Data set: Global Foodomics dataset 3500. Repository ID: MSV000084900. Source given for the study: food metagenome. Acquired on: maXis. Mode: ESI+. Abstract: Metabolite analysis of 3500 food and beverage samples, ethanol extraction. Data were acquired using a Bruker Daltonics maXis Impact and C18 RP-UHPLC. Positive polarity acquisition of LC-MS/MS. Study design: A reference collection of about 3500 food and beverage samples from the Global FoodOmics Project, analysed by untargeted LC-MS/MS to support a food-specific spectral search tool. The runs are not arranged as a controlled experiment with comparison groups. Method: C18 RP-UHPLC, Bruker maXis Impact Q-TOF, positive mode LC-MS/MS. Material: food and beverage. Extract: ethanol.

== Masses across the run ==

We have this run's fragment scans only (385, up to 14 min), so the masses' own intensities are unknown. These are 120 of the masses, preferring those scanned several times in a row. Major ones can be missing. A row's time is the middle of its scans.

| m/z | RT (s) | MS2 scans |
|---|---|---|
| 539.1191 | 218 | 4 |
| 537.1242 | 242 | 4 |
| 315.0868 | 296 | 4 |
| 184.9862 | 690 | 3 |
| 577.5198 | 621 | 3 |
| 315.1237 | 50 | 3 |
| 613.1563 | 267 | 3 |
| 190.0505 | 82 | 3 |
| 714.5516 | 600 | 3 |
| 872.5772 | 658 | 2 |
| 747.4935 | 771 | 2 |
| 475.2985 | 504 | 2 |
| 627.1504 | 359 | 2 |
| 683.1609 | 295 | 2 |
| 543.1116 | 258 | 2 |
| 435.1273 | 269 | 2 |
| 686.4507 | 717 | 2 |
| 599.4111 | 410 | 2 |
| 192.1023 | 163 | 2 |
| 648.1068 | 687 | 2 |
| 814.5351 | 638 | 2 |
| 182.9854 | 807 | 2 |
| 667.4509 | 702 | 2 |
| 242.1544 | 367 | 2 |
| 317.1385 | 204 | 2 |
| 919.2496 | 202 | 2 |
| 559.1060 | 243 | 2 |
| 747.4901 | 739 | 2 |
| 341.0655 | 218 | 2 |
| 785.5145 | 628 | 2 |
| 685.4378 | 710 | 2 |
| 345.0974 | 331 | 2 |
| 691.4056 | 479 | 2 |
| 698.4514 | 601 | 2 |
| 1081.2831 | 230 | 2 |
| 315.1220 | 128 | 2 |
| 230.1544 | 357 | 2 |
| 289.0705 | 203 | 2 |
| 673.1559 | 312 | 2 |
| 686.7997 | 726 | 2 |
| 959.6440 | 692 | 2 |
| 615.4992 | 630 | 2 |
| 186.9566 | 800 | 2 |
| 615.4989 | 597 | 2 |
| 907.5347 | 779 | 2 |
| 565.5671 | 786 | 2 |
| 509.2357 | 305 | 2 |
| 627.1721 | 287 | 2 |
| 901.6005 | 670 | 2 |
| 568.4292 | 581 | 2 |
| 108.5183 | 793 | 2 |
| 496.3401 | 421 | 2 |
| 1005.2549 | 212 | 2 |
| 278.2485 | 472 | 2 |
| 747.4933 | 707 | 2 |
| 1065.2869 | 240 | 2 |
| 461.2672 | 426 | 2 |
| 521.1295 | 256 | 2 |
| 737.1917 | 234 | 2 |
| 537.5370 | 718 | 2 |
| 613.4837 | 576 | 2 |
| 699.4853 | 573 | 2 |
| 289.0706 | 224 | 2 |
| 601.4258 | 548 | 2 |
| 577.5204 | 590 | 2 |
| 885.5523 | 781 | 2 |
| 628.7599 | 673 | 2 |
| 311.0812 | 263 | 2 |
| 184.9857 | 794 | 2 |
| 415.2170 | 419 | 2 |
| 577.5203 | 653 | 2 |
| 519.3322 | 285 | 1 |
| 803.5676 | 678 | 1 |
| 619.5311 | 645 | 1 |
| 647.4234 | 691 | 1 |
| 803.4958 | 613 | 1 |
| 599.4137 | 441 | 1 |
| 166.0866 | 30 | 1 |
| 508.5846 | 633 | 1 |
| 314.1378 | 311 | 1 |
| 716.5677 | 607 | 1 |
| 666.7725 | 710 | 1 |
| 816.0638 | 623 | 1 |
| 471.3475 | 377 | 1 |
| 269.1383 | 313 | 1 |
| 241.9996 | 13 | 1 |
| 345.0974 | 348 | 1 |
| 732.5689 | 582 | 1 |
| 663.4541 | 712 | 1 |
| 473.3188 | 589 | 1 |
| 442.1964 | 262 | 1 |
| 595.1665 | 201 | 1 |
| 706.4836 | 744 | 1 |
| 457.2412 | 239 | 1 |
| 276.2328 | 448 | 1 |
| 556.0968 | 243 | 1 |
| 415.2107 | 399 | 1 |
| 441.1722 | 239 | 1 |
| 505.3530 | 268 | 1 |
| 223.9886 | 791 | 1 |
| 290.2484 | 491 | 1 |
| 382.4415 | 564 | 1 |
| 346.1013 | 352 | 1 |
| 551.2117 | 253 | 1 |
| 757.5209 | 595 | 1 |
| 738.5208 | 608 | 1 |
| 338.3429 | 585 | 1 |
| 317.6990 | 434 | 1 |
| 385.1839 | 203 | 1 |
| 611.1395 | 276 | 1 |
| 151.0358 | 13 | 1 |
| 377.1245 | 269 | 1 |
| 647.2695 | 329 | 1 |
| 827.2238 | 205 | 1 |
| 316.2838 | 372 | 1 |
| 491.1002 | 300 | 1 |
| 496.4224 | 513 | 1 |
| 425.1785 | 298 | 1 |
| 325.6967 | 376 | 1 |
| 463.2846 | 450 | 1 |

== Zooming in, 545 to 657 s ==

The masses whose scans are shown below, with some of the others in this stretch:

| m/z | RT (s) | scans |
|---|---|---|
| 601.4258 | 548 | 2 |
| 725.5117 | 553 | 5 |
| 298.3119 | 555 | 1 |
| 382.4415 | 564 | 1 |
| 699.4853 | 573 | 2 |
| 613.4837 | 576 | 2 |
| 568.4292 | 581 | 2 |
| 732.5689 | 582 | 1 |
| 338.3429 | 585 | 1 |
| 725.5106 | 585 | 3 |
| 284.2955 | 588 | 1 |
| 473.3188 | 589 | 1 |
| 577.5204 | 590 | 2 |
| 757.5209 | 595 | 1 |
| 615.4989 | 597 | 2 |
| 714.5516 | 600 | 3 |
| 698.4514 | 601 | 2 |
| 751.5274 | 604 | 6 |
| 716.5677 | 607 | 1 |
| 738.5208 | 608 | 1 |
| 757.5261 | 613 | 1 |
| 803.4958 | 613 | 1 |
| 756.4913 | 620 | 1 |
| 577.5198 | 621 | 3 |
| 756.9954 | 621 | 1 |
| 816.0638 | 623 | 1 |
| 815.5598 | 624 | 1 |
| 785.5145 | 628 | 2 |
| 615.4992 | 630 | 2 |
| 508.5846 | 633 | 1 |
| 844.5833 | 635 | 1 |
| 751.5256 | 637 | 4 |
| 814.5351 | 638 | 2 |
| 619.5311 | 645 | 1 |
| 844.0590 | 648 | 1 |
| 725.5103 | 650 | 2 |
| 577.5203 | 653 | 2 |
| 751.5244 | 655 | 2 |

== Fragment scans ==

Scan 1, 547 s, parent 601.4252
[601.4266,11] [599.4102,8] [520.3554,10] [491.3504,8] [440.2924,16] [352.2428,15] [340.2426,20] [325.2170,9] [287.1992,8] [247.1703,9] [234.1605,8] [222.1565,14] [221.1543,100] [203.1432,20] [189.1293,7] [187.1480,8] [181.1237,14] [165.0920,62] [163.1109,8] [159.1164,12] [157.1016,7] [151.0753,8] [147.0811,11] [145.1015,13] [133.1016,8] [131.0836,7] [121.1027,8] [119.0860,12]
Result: Tentative composition C40H57O4+. (p = 0.79).
Peak formulas, by exact mass:
119.0860 = C9H11+
133.1016 = C10H13+
145.1015 = C11H13+
147.0811 = C10H11O+
151.0753 = C9H11O2+
157.1016 = C12H13+
159.1164 = C12H15+
165.0920 = C10H13O2+
181.1237 = C11H17O2+
187.1480 = C14H19+
203.1432 = C14H19O+
221.1543 = C14H21O2+
247.1703 = C16H23O2+
325.2170 = C22H29O2+
440.2924 = C28H40O4+•
520.3554 = C34H48O4+•
601.4266 = precursor

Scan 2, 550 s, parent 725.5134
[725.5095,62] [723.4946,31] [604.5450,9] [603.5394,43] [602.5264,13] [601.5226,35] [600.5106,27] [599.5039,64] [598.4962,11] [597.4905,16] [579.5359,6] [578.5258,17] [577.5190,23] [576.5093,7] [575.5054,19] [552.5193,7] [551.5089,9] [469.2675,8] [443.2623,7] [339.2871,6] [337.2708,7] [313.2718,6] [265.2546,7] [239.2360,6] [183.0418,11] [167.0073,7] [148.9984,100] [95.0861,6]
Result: The ion is C41H74O8P+. This scan alone may not settle the call. (p = 0.94).
Peak formulas, by exact mass:
95.0861 = C7H11+
183.0418 = C5H12O5P+
575.5054 = C37H67O4+ (loss of C4H7O4P)
577.5190 = C37H69O4+ (loss of C4H5O4P)
579.5359 = C37H71O4+ (loss of C4H3O4P)
597.4905 = C39H65O4+
598.4962 = C39H66O4+•
599.5039 = C39H67O4+ (loss of C2H7O4P)
600.5106 = C39H68O4+•
601.5226 = C39H69O4+ (loss of C2H5O4P)
725.5095 = precursor

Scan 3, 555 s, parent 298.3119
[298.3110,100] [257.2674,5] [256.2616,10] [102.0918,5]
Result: The ion is C19H40NO+. This scan alone may not settle the call.

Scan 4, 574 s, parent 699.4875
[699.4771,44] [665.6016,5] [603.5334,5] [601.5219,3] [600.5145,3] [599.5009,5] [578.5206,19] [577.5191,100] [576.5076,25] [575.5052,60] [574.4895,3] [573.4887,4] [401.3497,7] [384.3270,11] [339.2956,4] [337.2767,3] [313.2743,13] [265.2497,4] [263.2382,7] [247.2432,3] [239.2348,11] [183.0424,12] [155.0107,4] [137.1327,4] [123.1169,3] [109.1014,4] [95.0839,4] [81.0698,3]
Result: Tentatively the lipid PA 36:4 (C39H69O8P, [M+H]+). What was isolated is the M+2 isotope of that ion. (p = 0.53)

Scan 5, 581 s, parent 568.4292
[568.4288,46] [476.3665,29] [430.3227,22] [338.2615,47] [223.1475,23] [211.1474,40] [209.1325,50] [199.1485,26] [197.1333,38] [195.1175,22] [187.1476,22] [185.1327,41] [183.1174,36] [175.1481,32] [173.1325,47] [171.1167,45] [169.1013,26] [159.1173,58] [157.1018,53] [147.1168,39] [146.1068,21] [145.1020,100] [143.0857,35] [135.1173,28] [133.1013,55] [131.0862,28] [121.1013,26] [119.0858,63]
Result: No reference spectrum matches. Formula: undetermined. Low-mass fragments fit 173.1325 C13H17+, 171.1167 C13H15+, 169.1013 C13H13+, 159.1173 C12H15+, 157.1018 C12H13+, 147.1168 C11H15+, 145.1020 C11H13+, 143.0857 C11H11+, 135.1173 C10H15+, 133.1013 C10H13+, 131.0862 C10H11+, 121.1013 C9H13+, 119.0858 C9H11+.

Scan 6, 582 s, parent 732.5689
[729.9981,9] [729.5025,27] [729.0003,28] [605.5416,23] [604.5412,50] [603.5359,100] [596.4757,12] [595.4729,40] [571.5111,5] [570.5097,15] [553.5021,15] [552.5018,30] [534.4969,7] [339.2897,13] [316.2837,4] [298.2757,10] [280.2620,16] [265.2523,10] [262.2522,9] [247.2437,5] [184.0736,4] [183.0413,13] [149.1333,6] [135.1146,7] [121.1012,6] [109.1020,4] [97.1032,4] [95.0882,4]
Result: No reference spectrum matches. Formula: undetermined. Low-mass fragments fit 149.1333 C11H17+, 121.1012 C9H13+.

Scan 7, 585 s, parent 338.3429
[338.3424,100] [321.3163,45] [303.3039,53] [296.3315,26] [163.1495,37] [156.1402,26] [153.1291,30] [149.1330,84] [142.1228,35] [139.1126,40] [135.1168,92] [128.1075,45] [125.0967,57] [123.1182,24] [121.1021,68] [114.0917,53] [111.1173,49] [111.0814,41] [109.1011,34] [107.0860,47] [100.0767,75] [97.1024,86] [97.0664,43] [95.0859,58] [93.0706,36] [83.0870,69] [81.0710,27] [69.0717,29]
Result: Tentatively the lipid FA 22:1 amide (C22H43NO, [M+H]+). (p = 0.50).
Peak formulas, by exact mass:
81.0710 = C6H9+
93.0706 = C7H9+
95.0859 = C7H11+
97.1024 = C7H13+
100.0767 = C5H10NO+
107.0860 = C8H11+
109.1011 = C8H13+
111.0814 = C7H11O+
111.1173 = C8H15+
114.0917 = C6H12NO+
121.1021 = C9H13+
125.0967 = C8H13O+
128.1075 = C7H14NO+
135.1168 = C10H15+
139.1126 = C9H15O+ (loss of C13H29N)
142.1228 = C8H16NO+ (loss of C14H28)
149.1330 = C11H17+
163.1495 = C12H19+
296.3315 = C20H42N+ (loss of C2H2O)
321.3163 = C22H41O+ (loss of NH3)
338.3424 = precursor

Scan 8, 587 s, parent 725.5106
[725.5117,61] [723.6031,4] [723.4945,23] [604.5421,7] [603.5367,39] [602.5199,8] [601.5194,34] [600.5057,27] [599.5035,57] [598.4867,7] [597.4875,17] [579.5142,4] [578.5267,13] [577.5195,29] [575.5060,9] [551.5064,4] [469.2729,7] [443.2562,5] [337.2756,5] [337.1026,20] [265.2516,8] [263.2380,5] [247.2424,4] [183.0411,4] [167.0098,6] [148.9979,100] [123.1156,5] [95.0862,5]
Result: The ion is C41H74O8P+. This scan alone may not settle the call. (p = 0.95).
Peak formulas, by exact mass:
95.0862 = C7H11+
263.2380 = C18H31O+
337.2756 = C21H37O3+
443.2562 = C23H40O6P+
469.2729 = C25H42O6P+
575.5060 = C37H67O4+ (loss of C4H7O4P)
577.5195 = C37H69O4+ (loss of C4H5O4P)
599.5035 = C39H67O4+ (loss of C2H7O4P)
601.5194 = C39H69O4+ (loss of C2H5O4P)
603.5367 = C39H71O4+ (loss of C2H3O4P)
725.5117 = precursor

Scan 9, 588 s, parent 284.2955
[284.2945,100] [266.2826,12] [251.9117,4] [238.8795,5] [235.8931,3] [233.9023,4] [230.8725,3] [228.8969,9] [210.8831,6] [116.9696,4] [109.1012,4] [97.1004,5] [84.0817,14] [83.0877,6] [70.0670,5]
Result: Likely formula C18H37NO ([M+H]+, ion C18H38NO+).

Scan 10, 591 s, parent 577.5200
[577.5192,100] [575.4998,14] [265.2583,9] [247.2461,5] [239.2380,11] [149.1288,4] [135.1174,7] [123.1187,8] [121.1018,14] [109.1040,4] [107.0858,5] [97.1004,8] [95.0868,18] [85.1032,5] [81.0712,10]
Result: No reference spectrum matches. Formula: undetermined. Low-mass fragments fit 149.1288 C6H17N2O2+, 135.1174 C10H15+, 121.1018 C9H13+, 107.0858 C8H11+.

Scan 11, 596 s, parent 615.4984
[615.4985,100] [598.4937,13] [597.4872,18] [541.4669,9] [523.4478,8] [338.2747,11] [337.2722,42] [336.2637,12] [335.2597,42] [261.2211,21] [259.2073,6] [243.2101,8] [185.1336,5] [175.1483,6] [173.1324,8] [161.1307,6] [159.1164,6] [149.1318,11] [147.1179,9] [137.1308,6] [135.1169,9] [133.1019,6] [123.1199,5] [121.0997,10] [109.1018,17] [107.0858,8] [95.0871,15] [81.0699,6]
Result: Tentative composition C39H67O5+.

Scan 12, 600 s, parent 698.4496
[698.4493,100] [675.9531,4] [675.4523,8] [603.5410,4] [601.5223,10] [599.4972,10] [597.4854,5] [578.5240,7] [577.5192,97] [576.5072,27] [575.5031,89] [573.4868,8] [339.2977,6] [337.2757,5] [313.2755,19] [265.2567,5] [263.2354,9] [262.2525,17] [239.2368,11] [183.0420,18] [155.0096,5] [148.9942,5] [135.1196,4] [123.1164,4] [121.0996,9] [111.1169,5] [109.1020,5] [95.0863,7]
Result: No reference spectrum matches. Formula: undetermined. Low-mass fragments fit 109.1020 C8H13+, 95.0863 C7H11+.

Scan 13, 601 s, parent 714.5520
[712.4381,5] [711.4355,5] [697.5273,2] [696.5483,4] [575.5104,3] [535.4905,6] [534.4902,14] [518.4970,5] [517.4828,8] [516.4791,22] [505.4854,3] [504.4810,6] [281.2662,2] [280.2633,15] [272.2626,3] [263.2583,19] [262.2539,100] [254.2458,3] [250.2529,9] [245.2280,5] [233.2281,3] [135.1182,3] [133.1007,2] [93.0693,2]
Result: Tentatively the lipid HexCer 34:2;O3 (C40H75NO9, [M+H]+). (p = 0.52).
Peak formulas, by exact mass:
245.2280 = C18H29+
250.2529 = C17H32N+
262.2539 = C18H32N+
280.2633 = C18H34NO+
504.4810 = C33H62NO2+
516.4791 = C34H62NO2+ (loss of C6H14O7)
534.4902 = C34H64NO3+ (loss of C6H12O6)
535.4905 = C38H63O+

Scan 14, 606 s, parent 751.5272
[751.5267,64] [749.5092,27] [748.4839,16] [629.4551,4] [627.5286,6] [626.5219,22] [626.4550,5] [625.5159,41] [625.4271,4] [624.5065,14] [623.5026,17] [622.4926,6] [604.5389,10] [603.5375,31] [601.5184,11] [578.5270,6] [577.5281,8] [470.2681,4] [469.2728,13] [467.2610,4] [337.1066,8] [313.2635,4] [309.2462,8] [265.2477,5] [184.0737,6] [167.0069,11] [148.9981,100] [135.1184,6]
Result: Likely formula C41H77O8P ([M+Na]+, ion C41H77NaO8P+). (p = 0.97). Likely class: Glycerophospholipids.
Peak formulas, by exact mass:
148.9981 = C2H7NaO4P+
469.2728 = C25H42O6P+
603.5375 = C39H71O4+ (loss of C2H6NaO4P)
625.4271 = C35H62O7P+
751.5267 = precursor

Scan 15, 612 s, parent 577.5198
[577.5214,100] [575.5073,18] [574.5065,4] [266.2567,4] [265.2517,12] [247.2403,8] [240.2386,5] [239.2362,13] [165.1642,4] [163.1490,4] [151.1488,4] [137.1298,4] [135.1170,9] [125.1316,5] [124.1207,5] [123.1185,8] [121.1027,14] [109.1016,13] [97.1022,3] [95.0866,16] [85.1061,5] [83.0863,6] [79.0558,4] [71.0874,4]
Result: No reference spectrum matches. Formula: undetermined. Low-mass fragments fit 165.1642 C12H21+, 163.1490 C12H19+, 151.1488 C11H19+, 135.1170 C10H15+, 109.1016 C8H13+, 83.0863 C6H11+.

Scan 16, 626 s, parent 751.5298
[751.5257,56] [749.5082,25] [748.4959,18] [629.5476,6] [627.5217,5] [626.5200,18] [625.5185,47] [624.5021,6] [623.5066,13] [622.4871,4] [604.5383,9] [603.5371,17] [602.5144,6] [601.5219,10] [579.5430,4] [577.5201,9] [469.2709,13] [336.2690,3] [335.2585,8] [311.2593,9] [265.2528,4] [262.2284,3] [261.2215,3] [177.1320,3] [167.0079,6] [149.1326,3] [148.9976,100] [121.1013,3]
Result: Likely formula C41H77O8P ([M+Na]+, ion C41H77NaO8P+). (p = 0.97). Likely class: Glycerophospholipids.
Peak formulas, by exact mass:
148.9976 = C2H7NaO4P+
167.0079 = C2H9NaO5P+
265.2528 = C18H33O+
311.2593 = C19H35O3+
335.2585 = C21H35O3+
601.5219 = C39H69O4+
603.5371 = C39H71O4+ (loss of C2H6NaO4P)
629.5476 = C39H74NaO4+ (loss of C2H3O4P)
751.5257 = precursor

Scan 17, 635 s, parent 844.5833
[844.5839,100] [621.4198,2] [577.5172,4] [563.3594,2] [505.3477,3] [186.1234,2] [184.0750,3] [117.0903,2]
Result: Tentative composition C47H84NNaO8P+. Another ion of the same compound would help confirm this.

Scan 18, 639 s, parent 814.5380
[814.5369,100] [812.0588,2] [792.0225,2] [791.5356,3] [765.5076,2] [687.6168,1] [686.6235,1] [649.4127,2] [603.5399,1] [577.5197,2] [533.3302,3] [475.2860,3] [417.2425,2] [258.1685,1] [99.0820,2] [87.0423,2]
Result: The ion is C47H77NO8P+. This scan alone may not settle the call.

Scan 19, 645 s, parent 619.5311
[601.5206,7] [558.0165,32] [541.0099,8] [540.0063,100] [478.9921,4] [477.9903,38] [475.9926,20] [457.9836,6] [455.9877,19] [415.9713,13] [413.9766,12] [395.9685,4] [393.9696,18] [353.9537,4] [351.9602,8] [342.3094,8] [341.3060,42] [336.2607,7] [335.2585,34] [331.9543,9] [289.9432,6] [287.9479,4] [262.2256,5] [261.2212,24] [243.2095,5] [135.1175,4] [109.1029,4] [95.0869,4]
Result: The ion is C39H71O5+. Some main peaks are unassigned, so the spectrum may be mixed.

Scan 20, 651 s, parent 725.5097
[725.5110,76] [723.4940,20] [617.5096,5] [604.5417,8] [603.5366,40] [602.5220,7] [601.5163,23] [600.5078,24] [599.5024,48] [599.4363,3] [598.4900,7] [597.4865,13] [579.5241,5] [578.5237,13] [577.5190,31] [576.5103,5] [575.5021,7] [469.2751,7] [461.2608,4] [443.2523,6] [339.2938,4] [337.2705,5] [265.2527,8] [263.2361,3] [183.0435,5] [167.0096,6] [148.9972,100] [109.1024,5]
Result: Likely formula C39H75O8P ([M+Na]+, ion C39H75NaO8P+). (p = 0.95). Likely class: Glycerophospholipids.
Peak formulas, by exact mass:
109.1024 = C8H13+
148.9972 = C2H7NaO4P+
265.2527 = C18H33O+
575.5021 = C35H68NaO4+ (loss of C4H7O4P)
599.5024 = C37H68NaO4+ (loss of C2H7O4P)
601.5163 = C37H70NaO4+ (loss of C2H5O4P)
725.5110 = precursor

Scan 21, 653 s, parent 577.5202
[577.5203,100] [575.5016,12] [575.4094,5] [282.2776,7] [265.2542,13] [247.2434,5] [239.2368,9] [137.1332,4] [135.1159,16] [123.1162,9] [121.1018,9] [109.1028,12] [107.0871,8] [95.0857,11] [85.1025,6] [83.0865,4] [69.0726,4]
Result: The ion is C37H69O4+. This scan alone may not settle the call.

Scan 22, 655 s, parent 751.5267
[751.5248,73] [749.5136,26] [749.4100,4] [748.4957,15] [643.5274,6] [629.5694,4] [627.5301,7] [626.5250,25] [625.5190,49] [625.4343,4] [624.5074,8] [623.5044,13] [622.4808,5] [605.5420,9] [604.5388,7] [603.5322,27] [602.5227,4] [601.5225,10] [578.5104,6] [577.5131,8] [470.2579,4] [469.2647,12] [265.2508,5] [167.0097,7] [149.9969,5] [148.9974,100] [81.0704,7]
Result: Likely formula C41H77O8P ([M+Na]+, ion C41H77NaO8P+). (p = 0.99).
Peak formulas, by exact mass:
81.0704 = C6H9+
148.9974 = C2H7NaO4P+
265.2508 = C16H34NaO+
601.5225 = C39H69O4+
603.5322 = C37H72NaO4+ (loss of C4H5O4P)
626.5250 = C39H71NaO4+•
643.5274 = C39H72NaO5+ (loss of C2H5O3P)
751.5248 = precursor

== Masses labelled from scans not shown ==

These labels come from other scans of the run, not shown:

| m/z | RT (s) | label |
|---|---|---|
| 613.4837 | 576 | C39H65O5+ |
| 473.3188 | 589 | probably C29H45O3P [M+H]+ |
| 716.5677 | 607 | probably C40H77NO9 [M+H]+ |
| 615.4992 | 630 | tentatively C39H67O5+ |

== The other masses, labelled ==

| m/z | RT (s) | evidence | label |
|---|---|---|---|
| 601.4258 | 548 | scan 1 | tentatively C40H57O4+ |
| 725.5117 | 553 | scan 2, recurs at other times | probably C41H74O8P+ (perhaps background, or a peak's tail) |
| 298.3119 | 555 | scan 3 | probably C19H40NO+ |
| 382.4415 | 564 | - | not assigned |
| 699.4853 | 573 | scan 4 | perhaps an isotope peak of C39H70O8P+ |
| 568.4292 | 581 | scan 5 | not assigned |
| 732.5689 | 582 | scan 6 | not assigned |
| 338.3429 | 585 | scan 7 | tentatively FA 22:1 amide, C22H43NO [M+H]+, usually a lab contaminant |
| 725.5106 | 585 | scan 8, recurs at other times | probably C41H74O8P+ (perhaps background, or a peak's tail) |
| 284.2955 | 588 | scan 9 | probably C18H37NO [M+H]+ |
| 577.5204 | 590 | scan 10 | not assigned |
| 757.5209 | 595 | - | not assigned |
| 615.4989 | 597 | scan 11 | tentatively C39H67O5+ |
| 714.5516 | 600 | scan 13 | tentatively HexCer 34:2;O3, C40H75NO9 [M+H]+ |
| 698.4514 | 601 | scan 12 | not assigned |
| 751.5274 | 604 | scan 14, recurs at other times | probably C41H77O8P [M+Na]+ (perhaps background, or a peak's tail) |
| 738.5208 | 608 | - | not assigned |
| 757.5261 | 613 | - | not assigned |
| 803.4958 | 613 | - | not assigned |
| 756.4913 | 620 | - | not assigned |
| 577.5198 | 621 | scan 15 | not assigned |
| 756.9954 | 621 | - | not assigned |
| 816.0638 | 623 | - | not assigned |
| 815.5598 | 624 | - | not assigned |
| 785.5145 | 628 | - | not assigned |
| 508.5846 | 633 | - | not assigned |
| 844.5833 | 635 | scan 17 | tentatively C47H84NNaO8P+ |
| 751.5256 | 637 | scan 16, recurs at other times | probably C41H77O8P [M+Na]+ (perhaps background, or a peak's tail) |
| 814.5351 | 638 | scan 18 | probably C47H77NO8P+ |
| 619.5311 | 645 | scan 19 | probably C39H71O5+ (the spectrum may be mixed) |
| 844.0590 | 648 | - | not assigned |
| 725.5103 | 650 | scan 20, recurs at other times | probably C39H75O8P [M+Na]+ (perhaps background, or a peak's tail) |
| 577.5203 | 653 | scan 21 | probably C37H69O4+ |
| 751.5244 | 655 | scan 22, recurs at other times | probably C41H77O8P [M+Na]+ (perhaps background, or a peak's tail) |